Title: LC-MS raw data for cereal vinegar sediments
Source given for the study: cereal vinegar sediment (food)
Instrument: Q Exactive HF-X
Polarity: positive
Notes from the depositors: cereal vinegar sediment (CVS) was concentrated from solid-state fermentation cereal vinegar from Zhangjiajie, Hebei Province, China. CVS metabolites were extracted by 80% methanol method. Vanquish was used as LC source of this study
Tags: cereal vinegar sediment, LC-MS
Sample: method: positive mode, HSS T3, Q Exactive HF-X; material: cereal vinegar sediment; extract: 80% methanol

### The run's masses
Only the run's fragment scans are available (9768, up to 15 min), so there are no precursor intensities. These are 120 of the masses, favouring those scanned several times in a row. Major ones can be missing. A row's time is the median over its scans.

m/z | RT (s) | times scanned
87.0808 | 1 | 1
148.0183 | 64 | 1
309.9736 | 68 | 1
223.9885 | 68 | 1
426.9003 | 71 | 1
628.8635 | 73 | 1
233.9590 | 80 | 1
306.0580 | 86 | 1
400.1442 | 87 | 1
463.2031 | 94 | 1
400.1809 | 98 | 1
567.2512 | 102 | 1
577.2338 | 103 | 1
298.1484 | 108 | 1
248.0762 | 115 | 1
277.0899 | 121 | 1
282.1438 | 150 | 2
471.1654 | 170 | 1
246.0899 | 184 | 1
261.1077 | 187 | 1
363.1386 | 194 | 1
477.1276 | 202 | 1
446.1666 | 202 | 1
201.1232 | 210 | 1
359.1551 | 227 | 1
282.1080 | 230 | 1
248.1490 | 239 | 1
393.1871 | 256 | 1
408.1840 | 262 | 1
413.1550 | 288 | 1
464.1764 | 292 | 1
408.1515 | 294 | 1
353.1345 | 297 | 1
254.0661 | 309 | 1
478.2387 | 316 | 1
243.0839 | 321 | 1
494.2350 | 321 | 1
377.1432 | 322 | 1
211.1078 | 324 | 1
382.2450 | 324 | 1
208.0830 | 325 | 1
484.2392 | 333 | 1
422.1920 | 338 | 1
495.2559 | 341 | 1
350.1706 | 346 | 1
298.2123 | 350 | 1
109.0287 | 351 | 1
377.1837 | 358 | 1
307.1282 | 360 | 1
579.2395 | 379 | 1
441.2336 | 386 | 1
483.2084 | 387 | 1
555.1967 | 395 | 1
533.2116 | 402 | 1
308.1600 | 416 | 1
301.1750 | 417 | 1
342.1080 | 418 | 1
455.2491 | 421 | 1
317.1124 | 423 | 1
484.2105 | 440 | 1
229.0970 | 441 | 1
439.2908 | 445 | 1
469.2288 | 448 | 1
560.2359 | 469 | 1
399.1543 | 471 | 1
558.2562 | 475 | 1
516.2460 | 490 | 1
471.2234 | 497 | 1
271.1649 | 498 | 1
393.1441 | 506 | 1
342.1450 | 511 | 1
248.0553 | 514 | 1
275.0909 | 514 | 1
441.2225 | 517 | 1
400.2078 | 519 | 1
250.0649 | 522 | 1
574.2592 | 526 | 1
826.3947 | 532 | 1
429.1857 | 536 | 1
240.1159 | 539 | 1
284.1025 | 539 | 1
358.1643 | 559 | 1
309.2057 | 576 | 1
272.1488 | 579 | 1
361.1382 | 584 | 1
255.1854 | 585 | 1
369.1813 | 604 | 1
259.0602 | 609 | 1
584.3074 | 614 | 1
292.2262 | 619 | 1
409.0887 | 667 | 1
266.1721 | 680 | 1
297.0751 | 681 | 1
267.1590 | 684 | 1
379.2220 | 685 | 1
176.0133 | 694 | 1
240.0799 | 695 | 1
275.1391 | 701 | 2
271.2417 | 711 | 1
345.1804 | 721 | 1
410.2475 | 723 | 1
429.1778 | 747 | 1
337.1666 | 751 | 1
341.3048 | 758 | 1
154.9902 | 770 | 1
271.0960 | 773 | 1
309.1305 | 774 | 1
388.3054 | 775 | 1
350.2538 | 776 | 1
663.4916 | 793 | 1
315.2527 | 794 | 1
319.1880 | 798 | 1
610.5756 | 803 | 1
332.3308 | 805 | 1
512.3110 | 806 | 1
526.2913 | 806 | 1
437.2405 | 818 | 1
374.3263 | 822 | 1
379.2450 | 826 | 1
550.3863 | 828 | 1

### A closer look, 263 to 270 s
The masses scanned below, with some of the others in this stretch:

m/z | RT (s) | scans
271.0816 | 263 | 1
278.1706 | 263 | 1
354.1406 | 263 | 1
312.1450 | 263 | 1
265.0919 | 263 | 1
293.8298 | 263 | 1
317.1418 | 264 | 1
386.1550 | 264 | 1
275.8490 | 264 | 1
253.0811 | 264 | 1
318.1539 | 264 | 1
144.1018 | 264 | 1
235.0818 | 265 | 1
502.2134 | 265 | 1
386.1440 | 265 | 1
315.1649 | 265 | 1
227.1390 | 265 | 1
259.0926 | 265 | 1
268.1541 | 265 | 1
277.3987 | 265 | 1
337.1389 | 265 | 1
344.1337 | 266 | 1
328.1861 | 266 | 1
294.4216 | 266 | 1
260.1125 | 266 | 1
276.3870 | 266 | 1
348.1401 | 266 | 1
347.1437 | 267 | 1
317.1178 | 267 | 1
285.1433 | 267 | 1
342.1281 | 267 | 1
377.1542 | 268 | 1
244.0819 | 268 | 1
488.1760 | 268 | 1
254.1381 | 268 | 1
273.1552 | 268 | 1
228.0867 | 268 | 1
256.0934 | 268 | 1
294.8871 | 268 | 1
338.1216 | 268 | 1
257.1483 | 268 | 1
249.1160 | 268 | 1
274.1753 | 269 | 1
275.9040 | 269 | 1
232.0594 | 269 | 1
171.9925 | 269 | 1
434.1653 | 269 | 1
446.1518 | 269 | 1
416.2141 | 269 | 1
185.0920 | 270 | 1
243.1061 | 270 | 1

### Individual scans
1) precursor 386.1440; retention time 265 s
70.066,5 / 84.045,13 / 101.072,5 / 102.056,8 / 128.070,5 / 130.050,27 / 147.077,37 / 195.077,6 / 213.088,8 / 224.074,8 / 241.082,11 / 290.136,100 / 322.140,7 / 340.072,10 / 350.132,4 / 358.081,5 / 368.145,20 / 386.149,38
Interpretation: By mass alone: 147.077 C5H11N2O3+, 130.050 C5H8NO3+, 102.056 C4H8NO2+, 101.072 C4H9N2O+, 84.045 C4H6NO+. No confident formula. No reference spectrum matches.

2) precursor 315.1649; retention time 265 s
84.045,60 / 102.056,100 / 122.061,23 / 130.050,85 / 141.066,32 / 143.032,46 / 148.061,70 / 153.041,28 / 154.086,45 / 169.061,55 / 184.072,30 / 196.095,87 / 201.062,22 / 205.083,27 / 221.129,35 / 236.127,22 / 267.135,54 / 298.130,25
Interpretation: By mass alone: 169.061 C7H9N2O3+, 148.061 C5H10NO4+, 141.066 C6H9N2O2+, 130.050 C5H8NO3+, 122.061 C7H8NO+, 102.056 C4H8NO2+, 84.045 C4H6NO+. Commonly read as 84.045 (glutamate or glutamine fragment), though other structures fit. No confident formula. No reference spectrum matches.

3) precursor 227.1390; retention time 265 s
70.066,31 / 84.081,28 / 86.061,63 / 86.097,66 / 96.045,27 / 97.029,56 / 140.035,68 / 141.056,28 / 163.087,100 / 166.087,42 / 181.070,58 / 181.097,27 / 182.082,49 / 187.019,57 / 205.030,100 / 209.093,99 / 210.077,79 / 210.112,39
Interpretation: Likely formula C11H18N2O3 ([M+H]+, ion C11H19N2O3+). (p = 0.72).
Peak assignments: 182.082: C9H12NO3+ (loss of C2H7N); 181.097: C9H13N2O2+ (loss of C2H6O); 166.087: C9H12NO2+ (loss of C2H7NO); 163.087: C9H11N2O+; 141.056: C7H9O3+ (loss of C4H10N2); 140.035: C6H6NO3+ (loss of C5H13N); 97.029: C5H5O2+; 96.045: C5H6NO+; 86.097: C5H12N+; 86.061: C4H8NO+; 84.081: C5H10N+; 70.066: C4H8N+

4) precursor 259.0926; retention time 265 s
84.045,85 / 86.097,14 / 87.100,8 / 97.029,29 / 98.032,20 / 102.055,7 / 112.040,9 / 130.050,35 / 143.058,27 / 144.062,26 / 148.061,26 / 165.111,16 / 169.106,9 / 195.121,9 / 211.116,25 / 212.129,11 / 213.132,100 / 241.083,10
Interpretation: Likely formula C10H14N2O6 ([M+H]+, ion C10H15N2O6+). A better scan would help confirm this. (p = 0.73).
Candidates, with the chance of each: 12% O=C(O)CCC1N=C(O)C(CCC(=O)O)N=C1O as [M+H]+; 7% PyroGlu-Glu, O=C(O)CCC(NC(=O)C1CCC(=O)N1)C(=O)O as [M+H]+; 5% .gamma.-Glutamyl-L-glutamic Acid, NC(CCC(=O)NC(CCC(=O)O)C(=O)O)C(=O)O as [M+H-H2O]+; 3% Glu-glu, NC(CCC(=O)O)C(=O)NC(CCC(=O)O)C(=O)O as [M+H-H2O]+; 73% something else
Peak assignments: 241.083: C10H13N2O5+ (loss of H2O); 148.061: C5H10NO4+; 130.050: C5H8NO3+; 112.040: C5H6NO2+; 102.055: C4H8NO2+; 97.029: C5H5O2+; 86.097: C5H12N+; 84.045: C4H6NO+

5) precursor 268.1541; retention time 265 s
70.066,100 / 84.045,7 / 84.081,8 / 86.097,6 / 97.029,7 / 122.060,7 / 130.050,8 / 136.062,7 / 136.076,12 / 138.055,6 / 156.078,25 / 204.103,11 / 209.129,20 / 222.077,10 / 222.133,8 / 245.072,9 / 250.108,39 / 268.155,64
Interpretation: By mass alone: 138.055 C7H8NO2+, 136.076 C8H10NO+, 136.062 C5H6N5+, 130.050 C5H8NO3+, 122.060 C7H8NO+, 97.029 C5H5O2+, 86.097 C5H12N+, 84.081 C5H10N+, 84.045 C4H6NO+. No confident formula. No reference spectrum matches.

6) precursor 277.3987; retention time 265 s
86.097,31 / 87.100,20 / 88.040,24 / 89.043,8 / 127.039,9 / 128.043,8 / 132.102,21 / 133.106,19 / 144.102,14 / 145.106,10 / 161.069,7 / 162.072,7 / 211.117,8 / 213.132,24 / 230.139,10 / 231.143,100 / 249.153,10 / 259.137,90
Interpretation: No confident formula. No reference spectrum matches.

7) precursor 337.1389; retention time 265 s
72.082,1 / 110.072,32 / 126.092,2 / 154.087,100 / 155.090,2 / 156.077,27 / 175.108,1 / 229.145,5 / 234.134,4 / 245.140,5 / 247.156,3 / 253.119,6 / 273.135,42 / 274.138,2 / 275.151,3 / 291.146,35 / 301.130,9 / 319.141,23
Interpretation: By mass alone: 156.077 C6H10N3O2+, 154.087 C8H12NO2+, 110.072 C5H8N3+. Commonly read as 110.072 (histidine immonium), though other structures fit. No confident formula. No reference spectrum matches.

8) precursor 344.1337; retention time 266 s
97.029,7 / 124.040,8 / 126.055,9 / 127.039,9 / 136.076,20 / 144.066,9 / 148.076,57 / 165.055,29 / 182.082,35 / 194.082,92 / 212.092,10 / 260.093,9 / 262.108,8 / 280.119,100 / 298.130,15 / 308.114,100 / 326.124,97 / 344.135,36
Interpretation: [M+H]+ of C15H21NO8; probably N-Fructosyl tyrosine, O=C(O)C(Cc1ccc(O)cc1)NCC1(O)OC(CO)C(O)C1O or a near isomer. (p = 0.86). Class: Carboxylic acids and derivatives.
Candidates for C15H21NO8 [M+H]+, with the chance of each: 26% N-Fructosyl tyrosine, O=C(O)C(Cc1ccc(O)cc1)NCC1(O)OC(CO)C(O)C1O; 15% N-(1-deoxy-fructopyranos-1-yl)-tyrosine betaine, O=C(O)C(Cc1ccc(O)cc1)NCC1(O)OCC(O)C(O)C1O; 3% O=C(O)C(Cc1ccc(O)cc1)NCC(=O)C(O)C(O)C(O)CO; 56% something else
Peak assignments: 344.135: precursor; 326.124: C15H20NO7+ (loss of H2O); 308.114: C15H18NO6+ (loss of 2 H2O); 298.130: C14H20NO6+ (loss of CH2O2); 280.119: C14H18NO5+ (loss of CH2O2 + H2O); 262.108: C14H16NO4+; 260.093: C14H14NO4+; 212.092: C10H14NO4+; 194.082: C10H12NO3+; 182.082: C9H12NO3+; 165.055: C9H9O3+; 148.076: C9H10NO+; 144.066: C6H10NO3+; 136.076: C8H10NO+; 127.039: C6H7O3+; 126.055: C6H8NO2+; 124.040: C6H6NO2+; 97.029: C5H5O2+

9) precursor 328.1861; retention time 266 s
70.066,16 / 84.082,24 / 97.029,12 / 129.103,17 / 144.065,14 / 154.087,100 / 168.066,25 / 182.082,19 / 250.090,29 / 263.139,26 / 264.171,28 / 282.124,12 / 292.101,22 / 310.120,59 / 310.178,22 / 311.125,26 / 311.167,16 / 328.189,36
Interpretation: Ion formula probably C15H26N3O5+. (p = 0.82).
Peak assignments: 328.189: precursor; 310.178: C15H24N3O4+ (loss of H2O); 264.171: C14H22N3O2+ (loss of CH2O2 + H2O); 182.082: C9H12NO3+; 168.066: C8H10NO3+; 154.087: C8H12NO2+; 144.065: C6H10NO3+; 129.103: C6H13N2O+; 97.029: C5H5O2+; 84.082: C5H10N+; 70.066: C4H8N+

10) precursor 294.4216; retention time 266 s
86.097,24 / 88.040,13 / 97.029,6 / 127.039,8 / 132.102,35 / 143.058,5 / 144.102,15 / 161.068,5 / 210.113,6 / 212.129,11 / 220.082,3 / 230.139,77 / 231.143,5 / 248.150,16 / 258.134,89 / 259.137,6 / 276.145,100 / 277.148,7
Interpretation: By mass alone: 88.040 C3H6NO2+, 86.097 C5H12N+. Commonly read as 86.097 (leucine or isoleucine immonium), though other structures fit. No confident formula. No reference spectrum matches.

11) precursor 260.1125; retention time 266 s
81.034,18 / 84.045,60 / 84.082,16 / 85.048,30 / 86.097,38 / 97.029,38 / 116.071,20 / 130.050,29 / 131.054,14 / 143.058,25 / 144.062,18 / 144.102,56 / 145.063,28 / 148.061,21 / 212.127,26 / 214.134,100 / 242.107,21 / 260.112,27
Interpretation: Likely formula C11H17NO6 ([M+H]+, ion C11H18NO6+). (p = 0.91).
Peak assignments: 260.112: precursor; 148.061: C5H10NO4+; 144.102: C7H14NO2+; 130.050: C5H8NO3+; 116.071: C5H10NO2+; 97.029: C5H5O2+; 86.097: C5H12N+; 84.082: C5H10N+; 84.045: C4H6NO+; 81.034: C5H5O+

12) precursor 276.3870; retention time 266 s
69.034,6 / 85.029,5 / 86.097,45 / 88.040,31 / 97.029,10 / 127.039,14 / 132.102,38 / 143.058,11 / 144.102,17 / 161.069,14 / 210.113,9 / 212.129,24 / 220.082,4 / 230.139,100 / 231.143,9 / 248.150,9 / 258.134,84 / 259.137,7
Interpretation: No confident formula. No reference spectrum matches.

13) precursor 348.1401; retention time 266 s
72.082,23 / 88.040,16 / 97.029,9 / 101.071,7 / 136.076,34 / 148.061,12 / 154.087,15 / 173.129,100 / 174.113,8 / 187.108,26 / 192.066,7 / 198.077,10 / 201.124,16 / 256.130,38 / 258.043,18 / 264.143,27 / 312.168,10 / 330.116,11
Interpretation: Ranked ion formulas (unconfirmed): C13H22N3O8+ 0.74. Top candidate: [M+H]+ of C13H21N3O8. If C13H22N3O8+: fragments: 256.130 C11H18N3O4+, 201.124 C9H17N2O3+, 198.077 C9H12NO4+, 192.066 C10H10NO3+, 187.108 C8H15N2O3+, 174.113 C8H16NO3+, 173.129 C8H17N2O2+, 154.087 C8H12NO2+, 148.061 C5H10NO4+, 136.076 C8H10NO+, 101.071 C4H9N2O+, 97.029 C5H5O2+, 88.040 C3H6NO2+, 72.082 C4H10N+. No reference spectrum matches.

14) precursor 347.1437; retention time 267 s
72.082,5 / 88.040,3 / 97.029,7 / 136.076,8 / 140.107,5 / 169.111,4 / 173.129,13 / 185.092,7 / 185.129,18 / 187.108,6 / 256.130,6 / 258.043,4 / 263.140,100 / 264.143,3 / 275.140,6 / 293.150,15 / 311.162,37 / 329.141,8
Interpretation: By mass alone: 173.129 C8H17N2O2+, 136.076 C8H10NO+, 97.029 C5H5O2+. No confident formula. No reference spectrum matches.

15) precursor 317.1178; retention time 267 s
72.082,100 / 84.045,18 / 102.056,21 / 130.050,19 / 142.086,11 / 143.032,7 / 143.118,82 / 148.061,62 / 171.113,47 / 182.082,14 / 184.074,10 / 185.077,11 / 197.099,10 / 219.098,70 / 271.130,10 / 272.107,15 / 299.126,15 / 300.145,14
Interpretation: Losses from the precursor: C5H8O4 to 185.077. By mass alone: 171.113 C8H15N2O2+, 148.061 C5H10NO4+, 143.118 C7H15N2O+, 142.086 C7H12NO2+, 130.050 C5H8NO3+, 102.056 C4H8NO2+, 84.045 C4H6NO+, 72.082 C4H10N+. Commonly read as 84.045 (glutamate or glutamine fragment), though other structures fit. No confident formula. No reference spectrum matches.

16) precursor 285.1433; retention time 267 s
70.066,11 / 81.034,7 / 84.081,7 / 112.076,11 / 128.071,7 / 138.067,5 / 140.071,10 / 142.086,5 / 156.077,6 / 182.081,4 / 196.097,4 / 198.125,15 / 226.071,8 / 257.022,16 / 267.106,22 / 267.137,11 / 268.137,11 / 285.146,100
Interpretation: Losses from the precursor: C3H9N to 226.071. By mass alone: 140.071 C7H10NO2+, 138.067 C6H8N3O+, 128.071 C6H10NO2+, 112.076 C6H10NO+, 84.081 C5H10N+, 81.034 C5H5O+. Commonly read as 84.081 (lysine or pipecolate immonium), though other structures fit. No confident formula. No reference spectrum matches.

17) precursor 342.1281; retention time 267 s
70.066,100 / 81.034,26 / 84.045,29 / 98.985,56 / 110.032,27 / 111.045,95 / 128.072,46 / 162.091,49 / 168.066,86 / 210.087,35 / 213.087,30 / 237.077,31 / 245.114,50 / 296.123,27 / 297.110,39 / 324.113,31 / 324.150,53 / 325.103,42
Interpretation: Likely formula C14H19N3O7 ([M+H]+, ion C14H20N3O7+). (p = 0.72).
Peak assignments: 297.110: C13H17N2O6+ (loss of CH3NO); 245.114: C10H17N2O5+ (loss of C4H3NO2); 237.077: C12H13O5+; 168.066: C8H10NO3+; 162.091: C10H12NO+; 128.072: C6H10NO2+; 111.045: C6H7O2+; 84.045: C4H6NO+; 81.034: C5H5O+; 70.066: C4H8N+

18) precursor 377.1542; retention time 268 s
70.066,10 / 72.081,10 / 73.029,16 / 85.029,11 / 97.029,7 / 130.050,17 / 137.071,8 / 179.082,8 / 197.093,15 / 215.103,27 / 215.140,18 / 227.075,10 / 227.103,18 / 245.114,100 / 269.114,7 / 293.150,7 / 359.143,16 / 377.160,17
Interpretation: Likely formula C15H24N2O9 ([M+H]+, ion C15H25N2O9+). (p = 0.90).
Peak assignments: 377.160: precursor; 269.114: C12H17N2O5+; 245.114: C10H17N2O5+; 227.103: C10H15N2O4+; 215.140: C10H19N2O3+; 215.103: C9H15N2O4+; 197.093: C9H13N2O3+; 179.082: C9H11N2O2+; 137.071: C7H9N2O+; 130.050: C5H8NO3+; 97.029: C5H5O2+; 85.029: C4H5O2+; 73.029: C3H5O2+; 72.081: C4H10N+; 70.066: C4H8N+

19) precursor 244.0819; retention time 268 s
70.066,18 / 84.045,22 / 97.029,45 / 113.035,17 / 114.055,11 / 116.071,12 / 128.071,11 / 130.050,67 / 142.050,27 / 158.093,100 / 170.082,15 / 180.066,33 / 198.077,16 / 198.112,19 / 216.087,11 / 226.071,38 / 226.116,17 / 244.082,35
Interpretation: Likely formula C10H13NO6 ([M+H]+, ion C10H14NO6+). (p = 0.98). Class: Carboxylic acids and derivatives.
Peak assignments: 244.082: precursor; 226.071: C10H12NO5+ (loss of H2O); 216.087: C9H14NO5+ (loss of CO); 198.077: C9H12NO4+ (loss of CH2O2); 180.066: C9H10NO3+ (loss of CH2O2 + H2O); 170.082: C8H12NO3+ (loss of C2H2O3); 142.050: C6H8NO3+; 130.050: C5H8NO3+; 128.071: C6H10NO2+; 116.071: C5H10NO2+; 114.055: C5H8NO2+; 97.029: C5H5O2+; 84.045: C4H6NO+; 70.066: C4H8N+

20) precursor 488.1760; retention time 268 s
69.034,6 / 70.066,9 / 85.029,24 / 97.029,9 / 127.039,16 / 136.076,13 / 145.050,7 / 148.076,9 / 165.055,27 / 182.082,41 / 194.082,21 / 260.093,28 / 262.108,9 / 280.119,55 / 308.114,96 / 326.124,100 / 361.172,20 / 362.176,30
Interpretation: The ion is C21H30NO12+. (p = 1.00).
Peak assignments: 326.124: C15H20NO7+; 308.114: C15H18NO6+; 280.119: C14H18NO5+; 262.108: C14H16NO4+; 260.093: C14H14NO4+; 194.082: C10H12NO3+; 182.082: C9H12NO3+; 165.055: C9H9O3+; 148.076: C9H10NO+; 145.050: C6H9O4+; 136.076: C8H10NO+; 127.039: C6H7O3+; 97.029: C5H5O2+; 85.029: C4H5O2+; 70.066: C4H8N+; 69.034: C4H5O+

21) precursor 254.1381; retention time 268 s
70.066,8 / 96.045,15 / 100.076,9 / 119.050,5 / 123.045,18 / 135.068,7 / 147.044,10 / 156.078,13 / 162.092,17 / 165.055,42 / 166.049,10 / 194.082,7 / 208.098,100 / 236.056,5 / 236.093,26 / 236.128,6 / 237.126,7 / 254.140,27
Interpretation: Losses from the precursor: C2H6O to 208.098. Ranked ion formulas (unconfirmed): C13H20NO4+ 0.77. Top candidate: [M+H]+ of C13H19NO4. If C13H20NO4+: fragment formulas: 208.098 C11H14NO3+, 194.082 C10H12NO3+, 165.055 C9H9O3+, 162.092 C10H12NO+, 123.045 C7H7O2+, 119.050 C8H7O+, 100.076 C5H10NO+, 96.045 C5H6NO+, 70.066 C4H8N+. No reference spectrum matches.

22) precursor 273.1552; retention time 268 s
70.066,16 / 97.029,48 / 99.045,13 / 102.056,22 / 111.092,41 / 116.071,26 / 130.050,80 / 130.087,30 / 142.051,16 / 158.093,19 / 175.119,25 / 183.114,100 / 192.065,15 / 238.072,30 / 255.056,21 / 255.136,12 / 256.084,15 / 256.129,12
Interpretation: By mass alone: 158.093 C6H12N3O2+, 142.051 C6H8NO3+, 130.087 C6H12NO2+, 130.050 C5H8NO3+, 116.071 C5H10NO2+, 111.092 C6H11N2+, 102.056 C4H8NO2+, 70.066 C4H8N+. Commonly read as 70.066 (proline immonium), though other structures fit. No confident formula. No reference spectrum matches.

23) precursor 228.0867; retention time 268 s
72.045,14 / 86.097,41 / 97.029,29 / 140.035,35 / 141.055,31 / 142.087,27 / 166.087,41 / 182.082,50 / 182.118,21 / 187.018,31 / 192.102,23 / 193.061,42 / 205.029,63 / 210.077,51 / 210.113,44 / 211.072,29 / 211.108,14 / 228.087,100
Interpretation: Likely formula C10H13NO5 ([M+H]+, ion C10H14NO5+). (p = 0.86).
Peak assignments: 228.087: precursor; 210.077: C10H12NO4+ (loss of H2O); 182.082: C9H12NO3+ (loss of CH2O2); 166.087: C9H12NO2+ (loss of CH2O3); 142.087: C7H12NO2+ (loss of C3H2O3); 141.055: C7H9O3+ (loss of C3H5NO2); 140.035: C6H6NO3+ (loss of C4H8O2); 97.029: C5H5O2+; 72.045: C3H6NO+

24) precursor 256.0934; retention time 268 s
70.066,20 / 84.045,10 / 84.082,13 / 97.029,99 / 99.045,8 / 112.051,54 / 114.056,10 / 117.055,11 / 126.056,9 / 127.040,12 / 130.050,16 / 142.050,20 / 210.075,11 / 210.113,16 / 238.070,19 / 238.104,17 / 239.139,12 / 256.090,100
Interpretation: By mass alone: 142.050 C6H8NO3+, 130.050 C5H8NO3+, 127.040 C6H7O3+, 126.056 C6H8NO2+, 117.055 C5H9O3+, 114.056 C5H8NO2+, 112.051 C4H6N3O+, 99.045 C5H7O2+, 97.029 C5H5O2+, 84.045 C4H6NO+. No confident formula. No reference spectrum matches.

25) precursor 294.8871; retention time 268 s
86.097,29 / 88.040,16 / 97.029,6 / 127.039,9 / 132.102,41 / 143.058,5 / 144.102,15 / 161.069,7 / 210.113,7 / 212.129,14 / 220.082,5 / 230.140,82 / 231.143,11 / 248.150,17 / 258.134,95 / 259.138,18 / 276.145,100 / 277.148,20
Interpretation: By mass alone: 88.040 C3H6NO2+, 86.097 C5H12N+. Commonly read as 86.097 (leucine or isoleucine immonium), though other structures fit. No confident formula. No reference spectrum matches.

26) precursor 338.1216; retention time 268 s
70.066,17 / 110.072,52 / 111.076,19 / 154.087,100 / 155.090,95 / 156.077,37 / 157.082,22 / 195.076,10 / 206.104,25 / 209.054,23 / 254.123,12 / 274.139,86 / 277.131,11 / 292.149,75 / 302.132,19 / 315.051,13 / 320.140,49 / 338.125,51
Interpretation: By mass alone: 156.077 C6H10N3O2+, 154.087 C8H12NO2+, 110.072 C5H8N3+, 70.066 C4H8N+. Commonly read as 110.072 (histidine immonium), 70.066 (proline immonium), though other structures fit. No confident formula. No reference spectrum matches.

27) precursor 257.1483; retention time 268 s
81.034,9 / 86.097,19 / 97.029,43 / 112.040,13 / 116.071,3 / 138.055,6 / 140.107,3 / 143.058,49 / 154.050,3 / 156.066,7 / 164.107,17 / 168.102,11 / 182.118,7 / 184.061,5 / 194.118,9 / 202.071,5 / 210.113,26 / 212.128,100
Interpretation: Losses from the precursor: CH3NO to 212.128. By mass alone: 164.107 C10H14NO+, 156.066 C7H10NO3+, 138.055 C7H8NO2+, 112.040 C5H6NO2+, 97.029 C5H5O2+, 86.097 C5H12N+, 81.034 C5H5O+. Commonly read as 86.097 (leucine or isoleucine immonium), though other structures fit. No confident formula. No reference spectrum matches.

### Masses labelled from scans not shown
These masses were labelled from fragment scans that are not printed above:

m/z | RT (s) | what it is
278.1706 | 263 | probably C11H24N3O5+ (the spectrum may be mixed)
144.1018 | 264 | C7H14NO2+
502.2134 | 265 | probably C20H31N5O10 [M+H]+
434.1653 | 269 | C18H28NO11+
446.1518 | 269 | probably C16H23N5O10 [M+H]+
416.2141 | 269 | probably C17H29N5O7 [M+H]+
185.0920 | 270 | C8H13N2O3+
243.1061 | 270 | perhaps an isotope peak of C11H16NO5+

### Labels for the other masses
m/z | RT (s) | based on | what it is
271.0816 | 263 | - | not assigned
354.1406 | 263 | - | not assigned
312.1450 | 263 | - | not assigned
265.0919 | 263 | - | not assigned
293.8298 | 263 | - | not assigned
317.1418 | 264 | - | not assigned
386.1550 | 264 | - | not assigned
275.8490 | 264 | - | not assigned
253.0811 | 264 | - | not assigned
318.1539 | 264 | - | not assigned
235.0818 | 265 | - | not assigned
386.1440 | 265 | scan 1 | not assigned
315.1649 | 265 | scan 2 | not assigned
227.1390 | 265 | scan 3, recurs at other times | probably C11H18N2O3 [M+H]+ (perhaps background, or a peak's tail)
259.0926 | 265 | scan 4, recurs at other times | probably C10H14N2O6 [M+H]+ (perhaps background, or a peak's tail)
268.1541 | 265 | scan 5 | not assigned
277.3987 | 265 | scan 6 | not assigned
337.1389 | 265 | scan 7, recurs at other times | not assigned (perhaps background, or a peak's tail)
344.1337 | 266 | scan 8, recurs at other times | likely N-Fructosyl tyrosine or an isomer, C15H21NO8 [M+H]+ (perhaps background, or a peak's tail)
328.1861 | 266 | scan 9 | tentatively C15H26N3O5+
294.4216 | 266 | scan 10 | not assigned
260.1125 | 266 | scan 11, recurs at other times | probably C11H17NO6 [M+H]+ (perhaps background, or a peak's tail)
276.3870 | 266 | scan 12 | not assigned
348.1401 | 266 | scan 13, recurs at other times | not assigned (perhaps background, or a peak's tail)
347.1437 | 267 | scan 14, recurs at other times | not assigned (perhaps background, or a peak's tail)
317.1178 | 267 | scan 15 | not assigned
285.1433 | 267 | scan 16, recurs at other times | not assigned (perhaps background, or a peak's tail)
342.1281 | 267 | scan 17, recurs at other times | probably C14H19N3O7 [M+H]+ (perhaps background, or a peak's tail)
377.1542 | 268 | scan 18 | probably C15H24N2O9 [M+H]+
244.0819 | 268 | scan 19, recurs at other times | probably C10H13NO6 [M+H]+ (perhaps background, or a peak's tail)
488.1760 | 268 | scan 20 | C21H30NO12+
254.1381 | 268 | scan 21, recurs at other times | not assigned (perhaps background, or a peak's tail)
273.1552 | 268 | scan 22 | not assigned
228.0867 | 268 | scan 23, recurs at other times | probably C10H13NO5 [M+H]+ (perhaps background, or a peak's tail)
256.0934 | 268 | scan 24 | not assigned
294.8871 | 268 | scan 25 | not assigned
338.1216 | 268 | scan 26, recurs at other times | not assigned (perhaps background, or a peak's tail)
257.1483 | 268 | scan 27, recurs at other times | not assigned (perhaps background, or a peak's tail)
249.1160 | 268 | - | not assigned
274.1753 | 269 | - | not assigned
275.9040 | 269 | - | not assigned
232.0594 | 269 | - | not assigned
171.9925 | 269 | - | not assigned